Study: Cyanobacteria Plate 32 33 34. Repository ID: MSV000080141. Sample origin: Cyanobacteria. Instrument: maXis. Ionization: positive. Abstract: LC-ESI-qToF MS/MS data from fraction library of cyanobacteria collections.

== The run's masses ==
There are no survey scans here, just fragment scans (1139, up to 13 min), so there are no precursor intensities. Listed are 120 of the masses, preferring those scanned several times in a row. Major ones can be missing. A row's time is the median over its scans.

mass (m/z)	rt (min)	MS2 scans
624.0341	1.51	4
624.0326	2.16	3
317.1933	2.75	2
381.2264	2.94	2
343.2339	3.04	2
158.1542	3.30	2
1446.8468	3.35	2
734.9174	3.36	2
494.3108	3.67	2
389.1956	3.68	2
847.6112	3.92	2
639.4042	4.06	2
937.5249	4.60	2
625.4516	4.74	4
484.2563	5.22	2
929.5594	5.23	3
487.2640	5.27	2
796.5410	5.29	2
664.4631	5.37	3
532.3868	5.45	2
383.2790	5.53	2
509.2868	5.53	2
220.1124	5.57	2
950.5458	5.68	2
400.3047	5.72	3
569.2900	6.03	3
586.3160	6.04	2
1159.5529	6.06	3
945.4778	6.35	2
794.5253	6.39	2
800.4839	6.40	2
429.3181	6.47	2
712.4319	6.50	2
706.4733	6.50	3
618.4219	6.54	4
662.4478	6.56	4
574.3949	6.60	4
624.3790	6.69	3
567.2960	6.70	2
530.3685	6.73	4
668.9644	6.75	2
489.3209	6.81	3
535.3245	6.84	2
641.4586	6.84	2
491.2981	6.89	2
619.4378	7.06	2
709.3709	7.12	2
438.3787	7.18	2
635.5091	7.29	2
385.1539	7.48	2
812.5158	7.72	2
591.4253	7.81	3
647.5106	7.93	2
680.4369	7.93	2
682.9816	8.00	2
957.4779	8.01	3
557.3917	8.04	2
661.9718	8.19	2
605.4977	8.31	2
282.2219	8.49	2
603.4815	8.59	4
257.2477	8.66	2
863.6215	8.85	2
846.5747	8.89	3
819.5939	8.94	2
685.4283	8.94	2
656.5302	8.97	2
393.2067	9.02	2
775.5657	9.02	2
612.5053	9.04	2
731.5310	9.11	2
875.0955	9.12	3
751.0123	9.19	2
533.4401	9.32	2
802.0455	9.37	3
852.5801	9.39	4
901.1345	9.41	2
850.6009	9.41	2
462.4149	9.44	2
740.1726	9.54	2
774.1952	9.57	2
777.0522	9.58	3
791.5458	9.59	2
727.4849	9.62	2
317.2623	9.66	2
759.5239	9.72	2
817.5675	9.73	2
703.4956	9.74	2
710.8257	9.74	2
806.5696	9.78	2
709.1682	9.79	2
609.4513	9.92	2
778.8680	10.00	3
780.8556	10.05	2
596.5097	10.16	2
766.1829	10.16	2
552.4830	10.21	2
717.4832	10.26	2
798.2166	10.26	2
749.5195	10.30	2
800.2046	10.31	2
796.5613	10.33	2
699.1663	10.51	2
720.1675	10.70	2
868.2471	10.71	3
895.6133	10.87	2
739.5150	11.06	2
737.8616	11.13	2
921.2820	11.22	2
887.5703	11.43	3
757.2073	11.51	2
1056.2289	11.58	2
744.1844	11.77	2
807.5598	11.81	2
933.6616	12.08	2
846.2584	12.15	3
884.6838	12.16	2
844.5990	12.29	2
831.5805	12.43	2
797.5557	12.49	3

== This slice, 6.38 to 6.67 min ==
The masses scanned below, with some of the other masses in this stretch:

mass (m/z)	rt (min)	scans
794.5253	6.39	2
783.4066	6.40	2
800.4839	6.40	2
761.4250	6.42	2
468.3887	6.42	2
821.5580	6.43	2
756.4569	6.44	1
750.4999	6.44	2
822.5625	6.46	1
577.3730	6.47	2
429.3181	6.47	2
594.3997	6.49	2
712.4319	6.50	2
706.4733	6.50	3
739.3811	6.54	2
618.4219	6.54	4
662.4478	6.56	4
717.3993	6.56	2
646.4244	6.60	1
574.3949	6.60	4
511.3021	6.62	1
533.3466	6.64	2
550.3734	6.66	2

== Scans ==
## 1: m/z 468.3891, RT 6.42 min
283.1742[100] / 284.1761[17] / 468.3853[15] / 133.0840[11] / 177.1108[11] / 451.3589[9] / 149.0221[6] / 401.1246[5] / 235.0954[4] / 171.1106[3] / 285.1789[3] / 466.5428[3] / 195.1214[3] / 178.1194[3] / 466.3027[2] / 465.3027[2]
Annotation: C24H54NO7+; most likely C24H50O7 as [M+NH4]+. No structure assigned. Confidence 0.93. Class: Organooxygen compounds.
Possible structures for C24H50O7 [M+NH4]+ (probability):
- Hexaethylene glycol monododecyl ether, CCCCCCCCCCCCOCCOCCOCCOCCOCCOCCO: 0.45
- CCCCCCCCCCC(C)OCCOCCOCCOCCOCCOCCO (in silico): 0.04
- CCCCCCCC(CCCC)OCCOCCOCCOCCOCCOCCO: 0.03
- other: 0.48

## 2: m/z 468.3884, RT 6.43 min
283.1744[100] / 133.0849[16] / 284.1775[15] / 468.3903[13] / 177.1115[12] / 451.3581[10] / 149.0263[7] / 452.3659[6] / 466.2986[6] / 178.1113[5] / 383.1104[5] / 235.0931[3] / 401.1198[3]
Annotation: C24H54NO7+; most likely C24H50O7 as [M+NH4]+. No structure assigned. This scan alone may not settle the call. Confidence 0.91.
Possible structures for C24H50O7 [M+NH4]+ (probability):
- Hexaethylene glycol monododecyl ether, CCCCCCCCCCCCOCCOCCOCCOCCOCCOCCO: 0.41
- CCCCCCCCCCC(C)OCCOCCOCCOCCOCCOCCO (in silico): 0.04
- CCCCCCCC(CCCC)OCCOCCOCCOCCOCCOCCO: 0.03
- other: 0.52

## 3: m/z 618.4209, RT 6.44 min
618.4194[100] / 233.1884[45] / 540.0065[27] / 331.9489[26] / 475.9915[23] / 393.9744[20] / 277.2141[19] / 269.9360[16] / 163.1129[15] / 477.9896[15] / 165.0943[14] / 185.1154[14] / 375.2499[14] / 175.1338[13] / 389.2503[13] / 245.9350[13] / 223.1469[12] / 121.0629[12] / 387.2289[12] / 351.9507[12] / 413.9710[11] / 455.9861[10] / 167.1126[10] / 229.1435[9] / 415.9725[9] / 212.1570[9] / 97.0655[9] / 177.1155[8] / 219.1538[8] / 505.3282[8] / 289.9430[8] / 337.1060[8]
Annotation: Ion formula probably C32H60NO10+. This scan alone may not settle the call.

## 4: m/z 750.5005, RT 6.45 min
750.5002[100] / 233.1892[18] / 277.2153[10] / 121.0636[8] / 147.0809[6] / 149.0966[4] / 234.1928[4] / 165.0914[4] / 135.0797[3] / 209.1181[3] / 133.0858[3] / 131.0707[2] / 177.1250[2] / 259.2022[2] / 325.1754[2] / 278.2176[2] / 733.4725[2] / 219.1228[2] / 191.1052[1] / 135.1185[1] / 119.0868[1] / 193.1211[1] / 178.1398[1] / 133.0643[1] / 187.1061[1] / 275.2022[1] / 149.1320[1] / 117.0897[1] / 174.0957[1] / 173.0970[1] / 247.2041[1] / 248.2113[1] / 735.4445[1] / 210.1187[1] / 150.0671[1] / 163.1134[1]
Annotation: Fragments with one fitting formula: 149.1320 C11H17+, 149.0966 C10H13O+, 131.0707 C6H11O3+.

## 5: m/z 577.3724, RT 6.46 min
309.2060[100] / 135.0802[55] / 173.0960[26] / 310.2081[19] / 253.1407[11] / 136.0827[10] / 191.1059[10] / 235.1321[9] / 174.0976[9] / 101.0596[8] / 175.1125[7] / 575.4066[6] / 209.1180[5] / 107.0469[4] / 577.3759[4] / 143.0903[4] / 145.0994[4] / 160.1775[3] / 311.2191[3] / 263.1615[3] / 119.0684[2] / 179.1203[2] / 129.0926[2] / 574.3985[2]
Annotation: C33H53O8+; most likely C33H52O8 as [M+H]+. No structure assigned. Confidence 0.76.
Possible structures for C33H52O8 [M+H]+ (probability):
- CCCCOCCOCC(O)COc1ccc(C(C)(C)c2ccc(OCC(O)COCCOCCCC)cc2)cc1 (in silico): 0.17
- other: 0.83

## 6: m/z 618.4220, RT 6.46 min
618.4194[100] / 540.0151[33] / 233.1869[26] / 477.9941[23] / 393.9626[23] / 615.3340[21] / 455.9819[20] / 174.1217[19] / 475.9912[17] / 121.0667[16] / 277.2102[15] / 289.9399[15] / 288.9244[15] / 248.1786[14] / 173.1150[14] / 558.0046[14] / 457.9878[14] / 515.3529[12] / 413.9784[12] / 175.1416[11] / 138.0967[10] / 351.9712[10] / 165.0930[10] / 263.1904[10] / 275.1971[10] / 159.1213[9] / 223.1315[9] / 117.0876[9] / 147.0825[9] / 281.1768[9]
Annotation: Ion formula probably C32H60NO10+. This scan alone may not settle the call. Much of the strong signal is not assigned to this ion.

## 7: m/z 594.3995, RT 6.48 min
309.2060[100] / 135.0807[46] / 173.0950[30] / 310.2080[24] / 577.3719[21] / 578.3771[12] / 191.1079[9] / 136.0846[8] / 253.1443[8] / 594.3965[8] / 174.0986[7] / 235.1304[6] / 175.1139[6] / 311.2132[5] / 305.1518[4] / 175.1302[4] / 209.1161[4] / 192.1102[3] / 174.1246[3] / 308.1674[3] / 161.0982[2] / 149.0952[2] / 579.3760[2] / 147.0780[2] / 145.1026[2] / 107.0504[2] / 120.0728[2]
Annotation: Elutes with scan 5, and together they fit one molecule, C33H52O8, as [M+H]+ there and [M+NH4]+ here. That would make the ion C33H56NO8+.
Possible structures for C33H52O8 [M+NH4]+ (probability):
- CCCCOCCOCC(O)COc1ccc(C(C)(C)c2ccc(OCC(O)COCCOCCCC)cc2)cc1 (in silico): 0.21
- other: 0.79

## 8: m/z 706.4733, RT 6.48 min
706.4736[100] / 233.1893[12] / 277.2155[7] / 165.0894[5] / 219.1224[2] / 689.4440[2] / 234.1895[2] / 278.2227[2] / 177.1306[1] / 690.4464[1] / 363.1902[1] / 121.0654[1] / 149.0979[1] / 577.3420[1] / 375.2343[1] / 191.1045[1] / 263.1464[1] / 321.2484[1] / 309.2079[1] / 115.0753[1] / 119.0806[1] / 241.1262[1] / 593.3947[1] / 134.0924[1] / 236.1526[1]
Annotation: C36H68NO12+; most likely C36H64O12 as [M+NH4]+. No structure assigned. This scan alone may not settle the call. Confidence 0.91.
Possible structures for C36H64O12 [M+NH4]+ (probability):
- CCCCCCCCc1ccc(OCCOCCOCCOCCOCCOCCOCCOCCOCCOCCOC(C)=O)cc1: 0.18
- CC(=O)OCCOCCOCCOCCOCCOCCOCCOCCOCCOCCOc1ccc(C(C)(C)CC(C)(C)C)cc1 (in silico): 0.12
- other: 0.70

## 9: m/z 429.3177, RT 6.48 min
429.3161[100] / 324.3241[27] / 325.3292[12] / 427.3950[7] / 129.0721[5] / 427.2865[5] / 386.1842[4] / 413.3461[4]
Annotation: Ion formula probably C22H46NaO6+. Another ion of the same compound would help confirm this.

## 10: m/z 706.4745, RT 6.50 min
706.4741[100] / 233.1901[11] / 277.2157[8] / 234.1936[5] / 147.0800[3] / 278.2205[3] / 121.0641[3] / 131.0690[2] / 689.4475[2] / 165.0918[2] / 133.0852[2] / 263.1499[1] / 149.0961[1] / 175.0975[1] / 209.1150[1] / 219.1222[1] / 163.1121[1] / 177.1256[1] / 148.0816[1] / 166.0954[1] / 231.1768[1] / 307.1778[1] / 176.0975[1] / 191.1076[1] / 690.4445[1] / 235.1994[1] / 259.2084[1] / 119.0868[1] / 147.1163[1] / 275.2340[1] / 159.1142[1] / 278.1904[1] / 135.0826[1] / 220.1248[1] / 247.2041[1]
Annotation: Assigned ions: 277.2157 C18H29O2+, 233.1901 C16H25O+, 147.0800 C10H11O+, 121.0641 C8H9O+. C36H68NO12+; most likely C36H64O12 as [M+NH4]+. No structure assigned. Confidence 0.91.
Possible structures for C36H64O12 [M+NH4]+ (probability):
- CCCCCCCCc1ccc(OCCOCCOCCOCCOCCOCCOCCOCCOCCOCCOC(C)=O)cc1: 0.20
- CC(=O)OCCOCCOCCOCCOCCOCCOCCOCCOCCOCCOc1ccc(C(C)(C)CC(C)(C)C)cc1 (in silico): 0.13
- other: 0.67

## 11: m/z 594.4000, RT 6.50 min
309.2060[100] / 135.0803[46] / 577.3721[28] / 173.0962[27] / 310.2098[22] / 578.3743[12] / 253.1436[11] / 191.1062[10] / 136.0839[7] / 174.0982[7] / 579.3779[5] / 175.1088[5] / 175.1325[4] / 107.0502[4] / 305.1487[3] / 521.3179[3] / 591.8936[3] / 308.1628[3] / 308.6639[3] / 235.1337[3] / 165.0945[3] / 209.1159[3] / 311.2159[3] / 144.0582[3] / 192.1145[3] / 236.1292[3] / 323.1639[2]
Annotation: Comes out with scan 5, and together they fit one molecule, C33H52O8, as [M+H]+ there and [M+NH4]+ here. So this ion is probably C33H56NO8+.
Possible structures for C33H52O8 [M+NH4]+ (probability):
- CCCCOCCOCC(O)COc1ccc(C(C)(C)c2ccc(OCC(O)COCCOCCCC)cc2)cc1 (in silico): 0.21
- other: 0.79

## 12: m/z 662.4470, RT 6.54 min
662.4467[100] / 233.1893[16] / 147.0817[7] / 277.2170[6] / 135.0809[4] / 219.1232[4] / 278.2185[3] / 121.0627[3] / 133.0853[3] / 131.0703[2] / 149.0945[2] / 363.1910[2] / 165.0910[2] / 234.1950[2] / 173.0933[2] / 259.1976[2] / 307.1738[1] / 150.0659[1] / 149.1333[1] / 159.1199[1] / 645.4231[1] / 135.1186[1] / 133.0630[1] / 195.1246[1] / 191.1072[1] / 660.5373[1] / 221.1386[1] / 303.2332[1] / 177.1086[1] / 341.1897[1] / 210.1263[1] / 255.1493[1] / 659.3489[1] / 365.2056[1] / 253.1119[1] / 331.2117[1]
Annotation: Fragments with one fitting formula: 149.1333 C11H17+, 135.0809 C9H11O+.

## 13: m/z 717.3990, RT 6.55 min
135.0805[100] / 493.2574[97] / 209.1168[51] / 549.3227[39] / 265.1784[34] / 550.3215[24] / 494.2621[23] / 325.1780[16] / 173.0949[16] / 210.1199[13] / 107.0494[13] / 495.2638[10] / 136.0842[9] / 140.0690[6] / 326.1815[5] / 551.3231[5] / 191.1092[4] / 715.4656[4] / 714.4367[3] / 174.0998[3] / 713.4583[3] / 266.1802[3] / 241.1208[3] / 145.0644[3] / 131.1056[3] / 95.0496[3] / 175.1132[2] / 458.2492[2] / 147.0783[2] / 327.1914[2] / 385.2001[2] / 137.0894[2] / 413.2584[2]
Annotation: Fragment formulas: 493.2574 C30H37O6+, 135.0805 C9H11O+. Ion formula probably C43H57O9+. Confidence 0.61.

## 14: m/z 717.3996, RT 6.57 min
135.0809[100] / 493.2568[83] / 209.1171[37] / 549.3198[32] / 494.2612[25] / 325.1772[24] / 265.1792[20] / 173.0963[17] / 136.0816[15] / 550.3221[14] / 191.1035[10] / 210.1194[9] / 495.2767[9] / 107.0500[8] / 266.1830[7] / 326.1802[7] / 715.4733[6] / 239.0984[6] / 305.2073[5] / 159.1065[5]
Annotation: Fragments: 549.3198 C34H45O6+, 493.2568 C30H37O6+, 209.1171 C12H17O3+, 135.0809 C9H11O+. Ion formula probably C43H57O9+. Confidence 0.61.

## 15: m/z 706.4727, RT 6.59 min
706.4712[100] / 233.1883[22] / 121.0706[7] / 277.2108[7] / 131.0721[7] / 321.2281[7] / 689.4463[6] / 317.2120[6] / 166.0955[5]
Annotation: Peaks explained: 689.4463 C36H65O12+, 321.2281 C16H33O6+, 317.2120 C20H29O3+, 233.1883 C16H25O+. Ion formula probably C36H68NO12+. Confidence 0.52.
Possible structures for C36H64O12 [M+NH4]+ (probability):
- CCCCCCCCc1ccc(OCCOCCOCCOCCOCCOCCOCCOCCOCCOCCOCC=O)cc1: 0.12
- CCCCCCCCc1ccc(OCCOCCOCCOCCOCCOCCOCCOCCOCCOCCOC(C)=O)cc1: 0.03
- other: 0.85

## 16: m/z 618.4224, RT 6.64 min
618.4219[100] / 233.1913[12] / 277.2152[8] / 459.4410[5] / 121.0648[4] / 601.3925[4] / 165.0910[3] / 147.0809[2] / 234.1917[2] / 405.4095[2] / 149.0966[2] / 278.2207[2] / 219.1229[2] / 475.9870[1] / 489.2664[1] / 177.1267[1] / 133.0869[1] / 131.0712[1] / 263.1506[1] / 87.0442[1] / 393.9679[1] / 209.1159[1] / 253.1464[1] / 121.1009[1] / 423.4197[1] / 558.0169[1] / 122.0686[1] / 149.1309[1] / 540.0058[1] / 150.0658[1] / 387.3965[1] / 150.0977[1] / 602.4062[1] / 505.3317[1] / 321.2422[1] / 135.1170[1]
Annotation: [M+NH4]+ of C32H56O10; a weak lead is CCCCCCCCc1ccc(OCCOCCOCCOCCOCCOCCOCCOCCC(=O)OC)cc1 or something close to it. Confidence 0.52.
Possible structures for C32H56O10 [M+NH4]+ (probability):
- CCCCCCCCc1ccc(OCCOCCOCCOCCOCCOCCOCCOCCC(=O)OC)cc1: 0.31
- CCCCCCCCc1ccc(OCCOCCOCCOCCOCCOCCOCCOCCOCC=O)cc1: 0.09
- CCCCCCCCc1ccc(OCCOCCOCCOCCOCCOCCOCCOCCOC(C)=O)cc1: 0.06
- other: 0.54

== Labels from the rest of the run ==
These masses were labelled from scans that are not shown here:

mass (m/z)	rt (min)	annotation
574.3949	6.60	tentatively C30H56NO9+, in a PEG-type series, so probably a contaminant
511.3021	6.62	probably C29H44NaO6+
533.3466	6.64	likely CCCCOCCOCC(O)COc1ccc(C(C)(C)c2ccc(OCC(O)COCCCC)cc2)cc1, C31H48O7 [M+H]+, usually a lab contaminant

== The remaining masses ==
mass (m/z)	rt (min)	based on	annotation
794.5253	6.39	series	likely a PEG-type polymer or detergent, one of a series with steps of C2H4O
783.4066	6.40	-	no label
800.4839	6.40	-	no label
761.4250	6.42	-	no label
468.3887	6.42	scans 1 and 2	probably C24H50O7 [M+NH4]+
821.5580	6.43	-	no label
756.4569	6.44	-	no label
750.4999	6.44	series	likely a PEG-type polymer or detergent, one of a series with steps of C2H4O
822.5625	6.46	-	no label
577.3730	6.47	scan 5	probably C33H52O8 [M+H]+
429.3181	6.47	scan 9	tentatively C22H46NaO6+
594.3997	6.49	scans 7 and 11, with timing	probably [M+NH4]+ of the molecule that gives 577.3730 (C33H52O8)
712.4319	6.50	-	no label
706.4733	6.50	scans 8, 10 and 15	probably C36H64O12 [M+NH4]+, in a PEG-type series, so probably a contaminant
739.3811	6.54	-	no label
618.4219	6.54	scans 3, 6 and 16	tentatively CCCCCCCCc1ccc(OCCOCCOCCOCCOCCOCCOCCOCCC(=O)OC)cc1 or an isomer, C32H56O10 [M+NH4]+, usually a lab contaminant
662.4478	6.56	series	likely a PEG-type polymer or detergent, one of a series with steps of C2H4O
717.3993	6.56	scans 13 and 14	tentatively C43H57O9+
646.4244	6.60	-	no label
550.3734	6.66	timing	probably [M+NH4]+ of the molecule that gives 533.3466 (C31H48O7), usually a lab contaminant

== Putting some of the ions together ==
- At 6.47 min, 2 masses probably come from one molecule, C33H52O8: 577.3730 [M+H]+ and 594.3997 [M+NH4]+.
- At 6.64 min, 2 masses probably come from one molecule, likely CCCCOCCOCC(O)COc1ccc(C(C)(C)c2ccc(OCC(O)COCCCC)cc2)cc1 (C31H48O7), usually a lab contaminant: 533.3466 [M+H]+ and 550.3734 [M+NH4]+.